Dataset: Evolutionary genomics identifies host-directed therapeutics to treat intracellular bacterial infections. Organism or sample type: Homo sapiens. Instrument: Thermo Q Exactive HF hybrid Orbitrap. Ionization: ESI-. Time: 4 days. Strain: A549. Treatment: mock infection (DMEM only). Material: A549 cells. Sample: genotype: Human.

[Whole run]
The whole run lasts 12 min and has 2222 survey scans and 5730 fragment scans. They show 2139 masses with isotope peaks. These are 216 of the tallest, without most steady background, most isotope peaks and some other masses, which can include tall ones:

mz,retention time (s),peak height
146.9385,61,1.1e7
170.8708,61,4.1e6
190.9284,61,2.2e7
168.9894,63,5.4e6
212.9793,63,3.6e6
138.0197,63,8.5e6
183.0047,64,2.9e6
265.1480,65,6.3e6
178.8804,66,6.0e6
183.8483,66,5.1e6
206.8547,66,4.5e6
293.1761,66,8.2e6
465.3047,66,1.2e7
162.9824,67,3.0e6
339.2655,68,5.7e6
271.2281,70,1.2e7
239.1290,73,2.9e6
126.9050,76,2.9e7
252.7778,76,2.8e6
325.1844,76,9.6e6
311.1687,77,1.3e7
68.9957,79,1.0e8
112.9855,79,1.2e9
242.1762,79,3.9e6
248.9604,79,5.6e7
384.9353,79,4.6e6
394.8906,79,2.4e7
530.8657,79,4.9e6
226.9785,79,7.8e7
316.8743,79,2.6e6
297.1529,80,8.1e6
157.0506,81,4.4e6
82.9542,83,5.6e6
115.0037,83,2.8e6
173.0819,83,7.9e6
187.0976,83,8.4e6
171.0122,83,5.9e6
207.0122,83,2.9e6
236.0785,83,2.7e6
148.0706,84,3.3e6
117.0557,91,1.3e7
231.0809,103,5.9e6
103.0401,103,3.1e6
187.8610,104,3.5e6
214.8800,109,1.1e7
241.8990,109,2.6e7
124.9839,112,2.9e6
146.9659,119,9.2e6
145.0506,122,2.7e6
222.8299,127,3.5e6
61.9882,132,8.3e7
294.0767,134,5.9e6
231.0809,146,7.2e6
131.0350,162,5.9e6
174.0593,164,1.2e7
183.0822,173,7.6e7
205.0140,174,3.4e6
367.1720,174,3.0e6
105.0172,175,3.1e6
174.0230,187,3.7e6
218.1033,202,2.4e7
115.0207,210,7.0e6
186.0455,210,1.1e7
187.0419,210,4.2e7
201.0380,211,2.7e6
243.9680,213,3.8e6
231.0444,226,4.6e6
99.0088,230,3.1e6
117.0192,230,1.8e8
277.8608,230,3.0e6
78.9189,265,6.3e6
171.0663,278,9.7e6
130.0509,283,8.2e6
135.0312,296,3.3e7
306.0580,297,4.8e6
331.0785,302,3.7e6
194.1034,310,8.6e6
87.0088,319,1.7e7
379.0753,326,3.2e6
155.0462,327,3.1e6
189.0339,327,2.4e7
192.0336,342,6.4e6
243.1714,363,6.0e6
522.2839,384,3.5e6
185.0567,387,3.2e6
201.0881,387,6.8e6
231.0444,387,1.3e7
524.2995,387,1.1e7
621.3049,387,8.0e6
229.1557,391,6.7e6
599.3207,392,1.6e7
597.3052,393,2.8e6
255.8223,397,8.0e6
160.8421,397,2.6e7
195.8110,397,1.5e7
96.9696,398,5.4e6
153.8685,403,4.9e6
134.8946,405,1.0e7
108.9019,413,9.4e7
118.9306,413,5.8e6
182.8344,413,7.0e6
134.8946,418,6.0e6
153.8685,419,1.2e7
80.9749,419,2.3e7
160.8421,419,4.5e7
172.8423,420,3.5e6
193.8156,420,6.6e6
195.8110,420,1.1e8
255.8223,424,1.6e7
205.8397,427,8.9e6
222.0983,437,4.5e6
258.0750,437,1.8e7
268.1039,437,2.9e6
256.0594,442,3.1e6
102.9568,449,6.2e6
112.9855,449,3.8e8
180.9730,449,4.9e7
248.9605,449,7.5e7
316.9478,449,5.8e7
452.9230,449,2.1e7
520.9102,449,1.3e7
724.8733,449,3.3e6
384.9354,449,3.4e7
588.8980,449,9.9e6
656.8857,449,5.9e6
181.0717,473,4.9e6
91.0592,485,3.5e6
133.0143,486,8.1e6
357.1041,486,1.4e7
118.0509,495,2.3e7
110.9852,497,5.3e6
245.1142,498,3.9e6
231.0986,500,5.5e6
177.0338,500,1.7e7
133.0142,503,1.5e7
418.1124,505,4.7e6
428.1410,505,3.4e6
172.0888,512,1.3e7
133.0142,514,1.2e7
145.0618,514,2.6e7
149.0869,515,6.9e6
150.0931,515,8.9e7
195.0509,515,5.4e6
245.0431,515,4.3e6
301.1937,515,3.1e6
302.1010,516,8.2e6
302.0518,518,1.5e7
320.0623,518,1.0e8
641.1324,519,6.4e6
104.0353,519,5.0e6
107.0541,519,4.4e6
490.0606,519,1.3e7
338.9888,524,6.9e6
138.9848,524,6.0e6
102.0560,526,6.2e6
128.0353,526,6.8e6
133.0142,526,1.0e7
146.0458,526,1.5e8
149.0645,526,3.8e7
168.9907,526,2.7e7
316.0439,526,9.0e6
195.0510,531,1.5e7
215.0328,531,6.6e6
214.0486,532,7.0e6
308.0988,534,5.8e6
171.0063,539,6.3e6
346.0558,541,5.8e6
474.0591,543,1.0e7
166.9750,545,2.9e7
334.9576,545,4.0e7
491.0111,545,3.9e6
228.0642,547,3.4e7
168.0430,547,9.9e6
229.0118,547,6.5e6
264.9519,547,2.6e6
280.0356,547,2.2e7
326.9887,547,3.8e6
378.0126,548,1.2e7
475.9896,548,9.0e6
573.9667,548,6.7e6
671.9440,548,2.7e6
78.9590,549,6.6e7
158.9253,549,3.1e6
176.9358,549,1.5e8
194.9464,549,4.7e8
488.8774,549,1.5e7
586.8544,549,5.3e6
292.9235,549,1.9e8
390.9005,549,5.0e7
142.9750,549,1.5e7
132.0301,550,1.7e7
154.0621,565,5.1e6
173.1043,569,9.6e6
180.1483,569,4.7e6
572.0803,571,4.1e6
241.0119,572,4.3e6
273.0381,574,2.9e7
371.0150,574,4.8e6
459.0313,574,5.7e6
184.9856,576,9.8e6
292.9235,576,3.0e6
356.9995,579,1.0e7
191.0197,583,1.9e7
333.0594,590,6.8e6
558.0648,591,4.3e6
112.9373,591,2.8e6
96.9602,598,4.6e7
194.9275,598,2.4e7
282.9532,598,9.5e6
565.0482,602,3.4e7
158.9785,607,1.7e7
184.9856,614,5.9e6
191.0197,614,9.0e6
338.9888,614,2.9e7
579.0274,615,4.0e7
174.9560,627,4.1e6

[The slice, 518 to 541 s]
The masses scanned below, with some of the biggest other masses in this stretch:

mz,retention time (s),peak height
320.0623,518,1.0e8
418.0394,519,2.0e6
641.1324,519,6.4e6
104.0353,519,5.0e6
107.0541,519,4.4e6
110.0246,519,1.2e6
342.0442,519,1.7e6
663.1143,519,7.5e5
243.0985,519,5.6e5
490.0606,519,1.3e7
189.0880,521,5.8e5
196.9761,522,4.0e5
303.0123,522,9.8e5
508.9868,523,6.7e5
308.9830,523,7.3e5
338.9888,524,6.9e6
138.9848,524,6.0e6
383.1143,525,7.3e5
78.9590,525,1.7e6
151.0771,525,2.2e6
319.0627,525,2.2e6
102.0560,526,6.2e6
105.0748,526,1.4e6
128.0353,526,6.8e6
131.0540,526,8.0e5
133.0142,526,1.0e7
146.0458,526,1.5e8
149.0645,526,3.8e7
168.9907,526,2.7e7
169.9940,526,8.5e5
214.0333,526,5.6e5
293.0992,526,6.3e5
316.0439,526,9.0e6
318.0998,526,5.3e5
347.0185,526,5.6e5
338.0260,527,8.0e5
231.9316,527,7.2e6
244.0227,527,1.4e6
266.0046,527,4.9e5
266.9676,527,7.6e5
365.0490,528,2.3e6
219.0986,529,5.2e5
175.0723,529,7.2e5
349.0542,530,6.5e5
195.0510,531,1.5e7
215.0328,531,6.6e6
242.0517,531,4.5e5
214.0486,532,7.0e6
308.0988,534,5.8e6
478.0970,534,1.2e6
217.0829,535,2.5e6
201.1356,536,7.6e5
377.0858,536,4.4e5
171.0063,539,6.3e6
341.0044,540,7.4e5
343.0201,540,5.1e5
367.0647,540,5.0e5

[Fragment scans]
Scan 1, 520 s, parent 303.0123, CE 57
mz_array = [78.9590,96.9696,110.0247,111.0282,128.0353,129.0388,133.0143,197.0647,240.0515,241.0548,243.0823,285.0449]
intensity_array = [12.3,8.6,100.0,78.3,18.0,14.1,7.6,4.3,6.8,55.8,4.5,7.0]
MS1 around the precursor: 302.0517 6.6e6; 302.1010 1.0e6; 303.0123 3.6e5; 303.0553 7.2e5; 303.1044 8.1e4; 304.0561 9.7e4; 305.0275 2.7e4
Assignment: Tentative composition C7H12O11P-. Much of the strong signal is not assigned to this ion. The spectrum may be mixed.

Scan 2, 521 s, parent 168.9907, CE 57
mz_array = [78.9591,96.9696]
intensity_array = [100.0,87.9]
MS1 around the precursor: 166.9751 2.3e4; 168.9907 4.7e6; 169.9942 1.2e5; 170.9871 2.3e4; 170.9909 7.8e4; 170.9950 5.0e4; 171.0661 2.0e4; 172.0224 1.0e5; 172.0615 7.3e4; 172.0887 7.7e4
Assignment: Tentatively Glyceraldehyde 3-phosphate, O=CC(O)COP(=O)(O)O (C3H7O6P, [M-H]-). Estimated probability 0.61.
Possible structures for C3H7O6P [M-H]- (probability):
- 0.61 Glyceraldehyde 3-phosphate, O=CC(O)COP(=O)(O)O
- 0.39 not listed
Assigned peaks:
- 78.9591: O3P- (C3H6O3 lost)
- 96.9696: H2O4P- (C3H4O2 lost)

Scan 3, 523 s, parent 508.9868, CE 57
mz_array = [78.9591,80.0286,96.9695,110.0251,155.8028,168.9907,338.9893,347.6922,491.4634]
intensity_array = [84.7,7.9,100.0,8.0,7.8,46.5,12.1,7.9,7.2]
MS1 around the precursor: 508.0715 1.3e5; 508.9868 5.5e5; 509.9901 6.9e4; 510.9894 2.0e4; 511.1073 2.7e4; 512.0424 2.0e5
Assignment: Likely inorganic or metal-containing ion. Estimated probability 0.80.

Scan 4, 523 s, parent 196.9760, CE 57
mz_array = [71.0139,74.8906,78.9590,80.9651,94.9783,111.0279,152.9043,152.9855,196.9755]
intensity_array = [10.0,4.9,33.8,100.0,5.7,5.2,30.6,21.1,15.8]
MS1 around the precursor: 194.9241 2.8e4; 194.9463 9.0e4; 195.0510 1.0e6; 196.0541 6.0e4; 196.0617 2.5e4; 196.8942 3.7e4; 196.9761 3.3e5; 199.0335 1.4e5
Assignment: Tentatively Sulfosuccinic acid, O=C(O)CC(C(=O)O)S(=O)(=O)O (C4H6O7S, [M-H]-). Estimated probability 0.52.
Possible structures for C4H6O7S [M-H]- (probability):
- 0.52 Sulfosuccinic acid, O=C(O)CC(C(=O)O)S(=O)(=O)O
- 0.07 2-(sulfomethyl)propanedioic acid, O=C(O)C(CS(=O)(=O)O)C(=O)O
- 0.41 not listed
Assigned peaks:
- 71.0139: C3H3O2-
- 80.9651: HO3S-
- 152.9855: C3H5O5S- (CO2 lost)
- 196.9755: C4H5O7S- (precursor)

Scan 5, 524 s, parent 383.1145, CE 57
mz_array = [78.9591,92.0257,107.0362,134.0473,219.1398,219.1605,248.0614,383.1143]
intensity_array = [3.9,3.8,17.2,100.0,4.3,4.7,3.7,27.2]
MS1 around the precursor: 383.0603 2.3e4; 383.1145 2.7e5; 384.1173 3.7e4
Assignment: Putatively S-adenosylhomocysteine (C14H20N6O5S, [M-H]-): Nc1ncnc2c1ncn2C1OC(CSCCC(N)C(=O)O)C(O)C1O.
Assigned peaks:
- 92.0257: C4H2N3-
- 107.0362: C4H3N4-
- 134.0473: C5H4N5- deprotonated adenine
- 383.1143: C14H19N6O5S- (precursor)

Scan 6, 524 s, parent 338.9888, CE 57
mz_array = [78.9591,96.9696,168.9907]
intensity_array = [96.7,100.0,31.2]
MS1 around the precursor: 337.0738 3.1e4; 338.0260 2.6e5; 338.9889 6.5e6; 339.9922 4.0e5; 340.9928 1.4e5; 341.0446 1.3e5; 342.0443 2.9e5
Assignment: Ion formula C6H13O12P2-; adduct and structure open. Estimated probability 1.00.
Assigned peaks:
- 78.9591: O3P-
- 96.9696: H2O4P-
- 168.9907: C3H6O6P-

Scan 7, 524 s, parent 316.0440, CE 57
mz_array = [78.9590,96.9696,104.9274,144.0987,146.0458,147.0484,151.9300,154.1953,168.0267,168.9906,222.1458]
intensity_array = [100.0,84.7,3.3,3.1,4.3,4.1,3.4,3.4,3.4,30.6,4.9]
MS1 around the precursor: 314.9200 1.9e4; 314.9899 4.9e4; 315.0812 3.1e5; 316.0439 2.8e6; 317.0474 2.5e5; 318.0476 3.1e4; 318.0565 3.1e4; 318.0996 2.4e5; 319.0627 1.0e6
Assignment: Likely formula C8H16NO10P ([M-H]-, ion C8H15NO10P-). Estimated probability 0.97.
Assigned peaks:
- 78.9590: O3P-
- 96.9696: H2O4P-
- 146.0458: C5H8NO4-
- 168.9906: C3H6O6P-

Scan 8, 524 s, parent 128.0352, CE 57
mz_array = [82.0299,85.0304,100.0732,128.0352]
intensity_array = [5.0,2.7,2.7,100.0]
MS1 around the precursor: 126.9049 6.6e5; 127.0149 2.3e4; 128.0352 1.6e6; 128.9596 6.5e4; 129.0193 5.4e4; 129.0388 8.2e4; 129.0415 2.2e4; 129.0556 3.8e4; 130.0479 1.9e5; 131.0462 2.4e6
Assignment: Ion formula C5H6NO3-; adduct and structure open. Estimated probability 1.00.
Assigned peaks:
- 82.0299: C4H4NO- (CH2O2 lost)
- 85.0304: C4H5O2- (HNCO lost)
- 128.0352: C5H6NO3- (precursor)

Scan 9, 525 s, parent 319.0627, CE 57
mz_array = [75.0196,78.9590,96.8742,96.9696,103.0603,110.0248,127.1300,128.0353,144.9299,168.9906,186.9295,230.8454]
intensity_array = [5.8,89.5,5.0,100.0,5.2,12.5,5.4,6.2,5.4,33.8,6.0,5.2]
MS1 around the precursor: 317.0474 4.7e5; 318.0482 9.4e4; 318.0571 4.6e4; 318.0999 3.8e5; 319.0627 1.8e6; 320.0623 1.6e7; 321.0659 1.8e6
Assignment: Formula: undetermined. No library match.

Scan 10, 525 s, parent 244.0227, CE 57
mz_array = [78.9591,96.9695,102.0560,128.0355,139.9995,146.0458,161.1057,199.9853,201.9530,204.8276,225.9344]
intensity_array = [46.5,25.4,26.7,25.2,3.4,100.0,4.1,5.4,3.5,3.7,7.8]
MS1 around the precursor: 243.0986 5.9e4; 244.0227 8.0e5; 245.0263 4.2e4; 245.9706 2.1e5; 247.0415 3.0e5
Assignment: Tentative composition C5H11NO8P-. Estimated probability 0.72. Class: Carboxylic acids and derivatives.
Assigned peaks:
- 78.9591: O3P-
- 96.9695: H2O4P-
- 102.0560: C4H8NO2-
- 128.0355: C5H6NO3-
- 146.0458: C5H8NO4- (H3PO4 lost)

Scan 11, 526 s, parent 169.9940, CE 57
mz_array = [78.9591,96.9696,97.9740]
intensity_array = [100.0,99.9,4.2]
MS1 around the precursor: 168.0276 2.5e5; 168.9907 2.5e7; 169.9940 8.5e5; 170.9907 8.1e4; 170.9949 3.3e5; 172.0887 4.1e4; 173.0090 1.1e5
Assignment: Tentatively Glyceraldehyde 3-phosphate, O=CC(O)COP(=O)(O)O (C3H7O6P, [M-H]-). What was isolated is the M+1 isotope of that ion. Estimated probability 0.57.

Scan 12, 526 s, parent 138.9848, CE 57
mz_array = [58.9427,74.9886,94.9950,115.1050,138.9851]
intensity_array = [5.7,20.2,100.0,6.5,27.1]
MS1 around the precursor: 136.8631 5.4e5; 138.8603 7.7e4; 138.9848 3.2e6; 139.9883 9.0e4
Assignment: Tentative composition C3HF2O4-. Estimated probability 0.64.
Possible structures for C3H2F2O4 [M-H]- (probability):
- 0.33 2,2-difluoropropanedioic acid, O=C(O)C(F)(F)C(=O)O
- 0.67 not listed
Assigned peaks:
- 74.9886: C2FO2- (CHFO2 lost)
- 94.9950: C2HF2O2- (CO2 lost)
- 138.9851: C3HF2O4- (precursor)

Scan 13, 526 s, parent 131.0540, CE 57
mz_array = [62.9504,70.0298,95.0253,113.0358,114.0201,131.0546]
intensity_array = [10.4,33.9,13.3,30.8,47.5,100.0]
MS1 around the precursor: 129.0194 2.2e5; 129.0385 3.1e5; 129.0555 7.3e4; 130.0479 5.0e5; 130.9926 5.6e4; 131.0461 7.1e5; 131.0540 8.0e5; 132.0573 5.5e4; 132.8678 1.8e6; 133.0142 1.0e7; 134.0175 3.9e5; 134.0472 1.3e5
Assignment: Formula: undetermined. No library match.

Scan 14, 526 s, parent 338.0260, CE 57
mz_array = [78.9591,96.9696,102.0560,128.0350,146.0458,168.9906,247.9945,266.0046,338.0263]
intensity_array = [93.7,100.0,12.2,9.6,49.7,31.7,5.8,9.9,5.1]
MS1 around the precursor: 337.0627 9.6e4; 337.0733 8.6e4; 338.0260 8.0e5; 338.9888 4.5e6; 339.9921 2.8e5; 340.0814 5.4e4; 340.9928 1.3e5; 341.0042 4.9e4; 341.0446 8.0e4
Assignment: Elutes with scan 7, and the two masses fit one molecule, C8H16NO10P, as [M-H]- there and [M+Na-2H]- here. The ion is then C8H14NNaO10P-.
Assigned peaks:
- 78.9591: O3P-
- 96.9696: H2O4P-
- 102.0560: C4H8NO2-
- 128.0350: C5H6NO3-
- 146.0458: C5H8NO4-
- 247.9945: C5H8NNaO7P- (C3H6O3 lost)
- 266.0046: C5H10NNaO8P- (C3H4O2 lost)
- 338.0263: C8H14NNaO10P- (precursor)

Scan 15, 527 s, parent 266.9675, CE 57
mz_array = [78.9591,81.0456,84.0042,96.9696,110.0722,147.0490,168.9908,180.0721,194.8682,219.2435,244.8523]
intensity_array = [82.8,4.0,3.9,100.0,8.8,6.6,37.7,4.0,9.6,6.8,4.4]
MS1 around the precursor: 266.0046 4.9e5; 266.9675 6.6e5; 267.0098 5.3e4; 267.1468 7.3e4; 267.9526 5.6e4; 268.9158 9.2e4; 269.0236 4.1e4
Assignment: Ion formula C3H9O10P2-; adduct and structure open. Estimated probability 0.95.
Assigned peaks:
- 78.9591: O3P-
- 96.9696: H2O4P-
- 168.9908: C3H6O6P- (H3PO4 lost)

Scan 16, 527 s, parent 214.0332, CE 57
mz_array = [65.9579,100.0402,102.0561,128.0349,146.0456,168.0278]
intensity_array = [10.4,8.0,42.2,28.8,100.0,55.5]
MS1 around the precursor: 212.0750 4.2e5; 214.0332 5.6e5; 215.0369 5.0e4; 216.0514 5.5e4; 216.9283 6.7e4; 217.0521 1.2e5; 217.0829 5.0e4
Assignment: Ion formula C6H9NNaO6-; adduct and structure open. Another ion of the same compound would help confirm this. Estimated probability 0.96.
Assigned peaks:
- 100.0402: C4H6NO2-
- 102.0561: C4H8NO2-
- 128.0349: C5H6NO3- (CH3NaO3 lost)
- 146.0456: C5H8NO4- (CHNaO2 lost)
- 168.0278: C5H7NNaO4- (CH2O2 lost)

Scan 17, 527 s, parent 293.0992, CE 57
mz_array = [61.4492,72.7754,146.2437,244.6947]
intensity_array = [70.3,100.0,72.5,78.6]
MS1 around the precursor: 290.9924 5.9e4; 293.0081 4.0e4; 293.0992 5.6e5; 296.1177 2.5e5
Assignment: Tentative composition C10H17N2O8-. Another ion of the same compound would help confirm this. Much of the strong signal is not assigned to this ion.

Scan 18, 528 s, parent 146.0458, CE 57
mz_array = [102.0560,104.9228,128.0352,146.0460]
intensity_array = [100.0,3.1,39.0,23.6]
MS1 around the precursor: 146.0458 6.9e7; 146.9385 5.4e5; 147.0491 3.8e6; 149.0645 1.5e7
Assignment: Likely formula C5H9NO4 ([M-H]-, ion C5H8NO4-). Estimated probability 0.98.
Possible structures for C5H9NO4 [M-H]- (probability):
- 0.21 glutamic acid, NC(CCC(=O)O)C(=O)O
- 0.05 threo-beta-Methylaspartic acid, CC(C(=O)O)C(N)C(=O)O
- 0.03 3-Aminopentanedioic acid, NC(CC(=O)O)CC(=O)O
- 0.71 not listed
Assigned peaks:
- 102.0560: C4H8NO2- (CO2 lost)
- 128.0352: C5H6NO3- (H2O lost)
- 146.0460: C5H8NO4- (precursor)

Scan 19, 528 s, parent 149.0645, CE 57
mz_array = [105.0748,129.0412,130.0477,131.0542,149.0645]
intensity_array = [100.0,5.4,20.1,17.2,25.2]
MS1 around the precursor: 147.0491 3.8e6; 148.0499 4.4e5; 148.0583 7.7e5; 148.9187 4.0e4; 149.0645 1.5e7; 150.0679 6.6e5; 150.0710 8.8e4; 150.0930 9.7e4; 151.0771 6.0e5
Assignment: Mass differences fit H2O to 131.0542, CO2 to 105.0748. Tentative formulas, best first: C6H13O2S-, score 0.24. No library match.

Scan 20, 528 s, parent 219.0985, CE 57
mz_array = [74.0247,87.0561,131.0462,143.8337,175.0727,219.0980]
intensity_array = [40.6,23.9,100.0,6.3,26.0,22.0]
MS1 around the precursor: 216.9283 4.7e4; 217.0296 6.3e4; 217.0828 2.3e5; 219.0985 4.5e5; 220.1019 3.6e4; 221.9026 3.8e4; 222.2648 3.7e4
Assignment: [M-H]- of C8H16N2O5; a weak lead is threonyl-threonine, CC(O)C(N)C(=O)NC(C(=O)O)C(C)O or something close to it. Estimated probability 0.70.
Assigned peaks:
- 74.0247: C2H4NO2-
- 87.0561: C3H7N2O-
- 131.0462: C4H7N2O3- (C4H8O2 lost)
- 175.0727: C6H11N2O4- (C2H4O lost)
- 219.0980: C8H15N2O5- (precursor)

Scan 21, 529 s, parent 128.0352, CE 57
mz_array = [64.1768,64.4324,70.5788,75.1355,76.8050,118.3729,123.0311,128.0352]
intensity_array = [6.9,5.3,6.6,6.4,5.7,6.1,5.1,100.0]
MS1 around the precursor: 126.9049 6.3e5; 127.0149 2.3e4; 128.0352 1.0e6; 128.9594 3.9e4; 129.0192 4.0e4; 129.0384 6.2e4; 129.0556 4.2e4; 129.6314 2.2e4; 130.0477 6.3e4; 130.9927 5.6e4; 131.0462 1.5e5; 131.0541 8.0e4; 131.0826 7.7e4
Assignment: Elutes with scan 18, which has this ion among its fragments, so it may be a piece broken off in the ion source. From this scan alone: Ion formula C5H6NO3-; adduct and structure open. Another ion of the same compound would help confirm this.

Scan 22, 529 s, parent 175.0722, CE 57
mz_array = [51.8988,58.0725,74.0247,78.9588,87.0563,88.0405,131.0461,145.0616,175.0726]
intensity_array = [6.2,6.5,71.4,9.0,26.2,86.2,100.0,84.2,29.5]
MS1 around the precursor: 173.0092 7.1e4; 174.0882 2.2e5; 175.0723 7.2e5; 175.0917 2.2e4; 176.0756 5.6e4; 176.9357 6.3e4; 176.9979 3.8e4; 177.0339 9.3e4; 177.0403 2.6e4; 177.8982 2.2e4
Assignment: Elutes with scan 20, whose fragments include this mass, so it may be a piece broken off in the ion source. Without that clue: Likely formula C6H12N2O4 ([M-H]-, ion C6H11N2O4-). Estimated probability 0.99.
Possible structures for C6H12N2O4 [M-H]- (probability):
- 0.43 H-Thr-Gly-OH, CC(O)C(N)C(=O)NCC(=O)O
- 0.07 H-ser-ala-oh, CC(NC(=O)C(N)CO)C(=O)O
- 0.06 Glycyl-dl-threonine, CC(O)C(NC(=O)CN)C(=O)O
- 0.44 not listed
Assigned peaks:
- 74.0247: C2H4NO2-
- 87.0563: C3H7N2O- (C3H4O3 lost)
- 88.0405: C3H6NO2- (C3H5NO2 lost)
- 131.0461: C4H7N2O3- (C2H4O lost)
- 145.0616: C5H9N2O3- (CH2O lost)
- 175.0726: C6H11N2O4- (precursor)

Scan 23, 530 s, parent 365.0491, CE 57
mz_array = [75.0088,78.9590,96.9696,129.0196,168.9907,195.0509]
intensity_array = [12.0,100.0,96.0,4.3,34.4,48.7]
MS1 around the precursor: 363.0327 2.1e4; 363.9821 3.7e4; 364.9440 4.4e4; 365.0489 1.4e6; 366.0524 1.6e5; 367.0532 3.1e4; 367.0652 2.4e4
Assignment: Ion formula C9H18O13P-; adduct and structure open. Estimated probability 0.99.
Assigned peaks:
- 75.0088: C2H3O3-
- 78.9590: O3P-
- 96.9696: H2O4P-
- 129.0196: C5H5O4-
- 168.9907: C3H6O6P-
- 195.0509: C6H11O7-

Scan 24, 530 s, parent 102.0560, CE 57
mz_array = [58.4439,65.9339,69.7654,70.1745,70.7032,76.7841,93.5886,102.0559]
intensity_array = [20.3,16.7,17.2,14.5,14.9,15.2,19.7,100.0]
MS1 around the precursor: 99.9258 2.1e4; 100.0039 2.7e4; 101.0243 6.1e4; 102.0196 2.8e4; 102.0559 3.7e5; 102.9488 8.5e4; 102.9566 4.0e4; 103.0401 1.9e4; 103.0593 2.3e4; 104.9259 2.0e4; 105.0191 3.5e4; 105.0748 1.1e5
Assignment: Comes out with scan 18, whose fragments include this mass, so it may be a piece broken off in the ion source. Without that clue: Ion formula C4H8NO2-; adduct and structure open. May be an in-source fragment. Much of the strong signal is not assigned to this ion.

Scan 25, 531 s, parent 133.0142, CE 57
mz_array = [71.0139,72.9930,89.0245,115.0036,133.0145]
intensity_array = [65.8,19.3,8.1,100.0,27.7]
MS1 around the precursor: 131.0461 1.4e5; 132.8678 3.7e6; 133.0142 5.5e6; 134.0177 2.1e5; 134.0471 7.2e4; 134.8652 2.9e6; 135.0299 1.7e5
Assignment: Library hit: Malic acid; C4H6O5; [M-H]-; O=C(O)CC(O)C(=O)O.
Assigned peaks:
- 71.0139: C3H3O2- (CH2O3 lost)
- 72.9930: C2HO3- (C2H4O2 lost)
- 89.0245: C3H5O3- (CO2 lost)
- 115.0036: C4H3O4- (H2O lost)
- 133.0145: C4H5O5- (precursor)

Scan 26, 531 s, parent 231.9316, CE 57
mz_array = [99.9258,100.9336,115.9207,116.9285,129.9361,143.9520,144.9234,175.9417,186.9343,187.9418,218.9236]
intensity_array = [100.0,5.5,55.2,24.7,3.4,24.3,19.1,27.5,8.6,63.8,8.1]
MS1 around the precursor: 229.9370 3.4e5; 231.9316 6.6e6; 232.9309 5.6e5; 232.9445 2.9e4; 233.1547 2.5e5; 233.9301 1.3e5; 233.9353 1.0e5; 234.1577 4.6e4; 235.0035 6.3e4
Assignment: Likely inorganic or metal-containing ion. Estimated probability 0.80.

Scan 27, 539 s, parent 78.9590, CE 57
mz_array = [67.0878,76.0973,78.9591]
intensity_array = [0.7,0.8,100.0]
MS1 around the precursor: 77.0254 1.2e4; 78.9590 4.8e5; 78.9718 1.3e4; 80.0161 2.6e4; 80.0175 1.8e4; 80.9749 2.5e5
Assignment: This mass peaks at the same time as that of scan 2, whose fragments include this mass, so it may be a piece formed before the scan. From this scan alone: Tentative composition O3P-. May be an in-source fragment.

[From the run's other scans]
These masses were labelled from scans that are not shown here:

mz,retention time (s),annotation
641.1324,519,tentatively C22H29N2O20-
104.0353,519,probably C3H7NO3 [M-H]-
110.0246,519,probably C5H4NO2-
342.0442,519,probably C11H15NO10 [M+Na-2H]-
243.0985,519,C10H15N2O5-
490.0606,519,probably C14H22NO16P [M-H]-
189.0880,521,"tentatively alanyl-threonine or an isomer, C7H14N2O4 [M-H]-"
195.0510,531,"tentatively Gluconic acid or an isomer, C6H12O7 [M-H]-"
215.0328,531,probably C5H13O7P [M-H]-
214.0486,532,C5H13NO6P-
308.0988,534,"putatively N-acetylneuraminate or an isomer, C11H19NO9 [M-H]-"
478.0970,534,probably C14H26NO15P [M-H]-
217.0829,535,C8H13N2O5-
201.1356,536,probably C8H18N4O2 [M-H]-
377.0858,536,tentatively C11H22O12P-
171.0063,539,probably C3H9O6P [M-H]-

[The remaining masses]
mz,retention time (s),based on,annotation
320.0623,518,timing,probably [M-H]- of the molecule that gives 342.0442 (C11H15NO10)
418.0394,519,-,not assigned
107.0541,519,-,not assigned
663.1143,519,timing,probably [2M+Na-2H]- of the molecule that gives 342.0442 (C11H15NO10)
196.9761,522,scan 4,"tentatively Sulfosuccinic acid, C4H6O7S [M-H]-, usually a lab contaminant"
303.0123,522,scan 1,tentatively C7H12O11P- (the spectrum may be mixed)
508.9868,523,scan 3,probably an inorganic or metal-containing ion
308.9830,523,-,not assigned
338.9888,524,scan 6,C6H13O12P2-
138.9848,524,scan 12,tentatively C3HF2O4-
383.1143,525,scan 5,"putatively S-adenosylhomocysteine, C14H20N6O5S [M-H]-"
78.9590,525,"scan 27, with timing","O3P-, probably an in-source fragment of the molecule that gives 338.9888 (C6H13O12P2-)"
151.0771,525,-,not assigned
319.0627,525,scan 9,not assigned
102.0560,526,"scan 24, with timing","C4H8NO2-, probably an in-source fragment of the molecule that gives 146.0458 (C5H9NO4)"
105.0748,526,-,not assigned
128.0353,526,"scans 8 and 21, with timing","C5H6NO3-, probably an in-source fragment of the molecule that gives 146.0458 (C5H9NO4)"
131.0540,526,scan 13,not assigned
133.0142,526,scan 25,"putatively Malic acid, C4H6O5 [M-H]-"
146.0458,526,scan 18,probably C5H9NO4 [M-H]-
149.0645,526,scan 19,not assigned
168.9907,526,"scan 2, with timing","tentatively Glyceraldehyde 3-phosphate, C3H7O6P [M-H]-, though it may just be [M+Cl]- of the molecule that gives 133.0142 (putatively Malic acid)"
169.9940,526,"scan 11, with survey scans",probably an isotope peak of 168.9907
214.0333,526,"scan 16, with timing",probably [M-H+HCOONa]- of the molecule that gives 146.0458 (C5H9NO4)
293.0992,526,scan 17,tentatively C10H17N2O8- (the spectrum may be mixed)
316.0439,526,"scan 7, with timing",probably [M-H]- of the molecule that gives 338.0260 (C8H16NO10P)
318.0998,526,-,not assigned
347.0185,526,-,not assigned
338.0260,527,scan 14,probably C8H16NO10P [M+Na-2H]-
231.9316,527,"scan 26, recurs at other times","probably an inorganic or metal-containing ion (perhaps background, or a peak's tail)"
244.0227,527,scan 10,tentatively C5H11NO8P-
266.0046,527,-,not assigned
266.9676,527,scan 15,C3H9O10P2-
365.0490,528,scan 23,C9H18O13P-
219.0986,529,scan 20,"tentatively threonyl-threonine or an isomer, C8H16N2O5 [M-H]-"
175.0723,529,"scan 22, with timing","C6H11N2O4-, probably an in-source fragment of the molecule that gives 219.0986 (tentatively threonyl-threonine or an isomer)"
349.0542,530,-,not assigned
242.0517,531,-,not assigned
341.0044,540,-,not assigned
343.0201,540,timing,probably [2M-H]- of the molecule that gives 171.0063 (C3H9O6P)
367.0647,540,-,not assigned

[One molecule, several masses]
- At 519 s, 3 masses probably come from one molecule, C11H15NO10: 342.0442 [M+Na-2H]-, 320.0623 [M-H]- and 663.1143 [2M+Na-2H]-.
- At 526 s, 4 masses probably come from one molecule, C5H9NO4: 146.0458 [M-H]-, 214.0333 [M-H+HCOONa]-, 102.0560 fragment and 128.0353 fragment.
- At 527 s, 2 masses probably come from one molecule, C8H16NO10P: 338.0260 [M+Na-2H]- and 316.0439 [M-H]-.
- At 529 s, 2 masses probably come from one molecule, tentatively threonyl-threonine or an isomer (C8H16N2O5): 219.0986 [M-H]- and 175.0723 fragment.
- At 539 s, 2 masses probably come from one molecule, C3H9O6P: 171.0063 [M-H]- and 343.0201 [2M-H]-.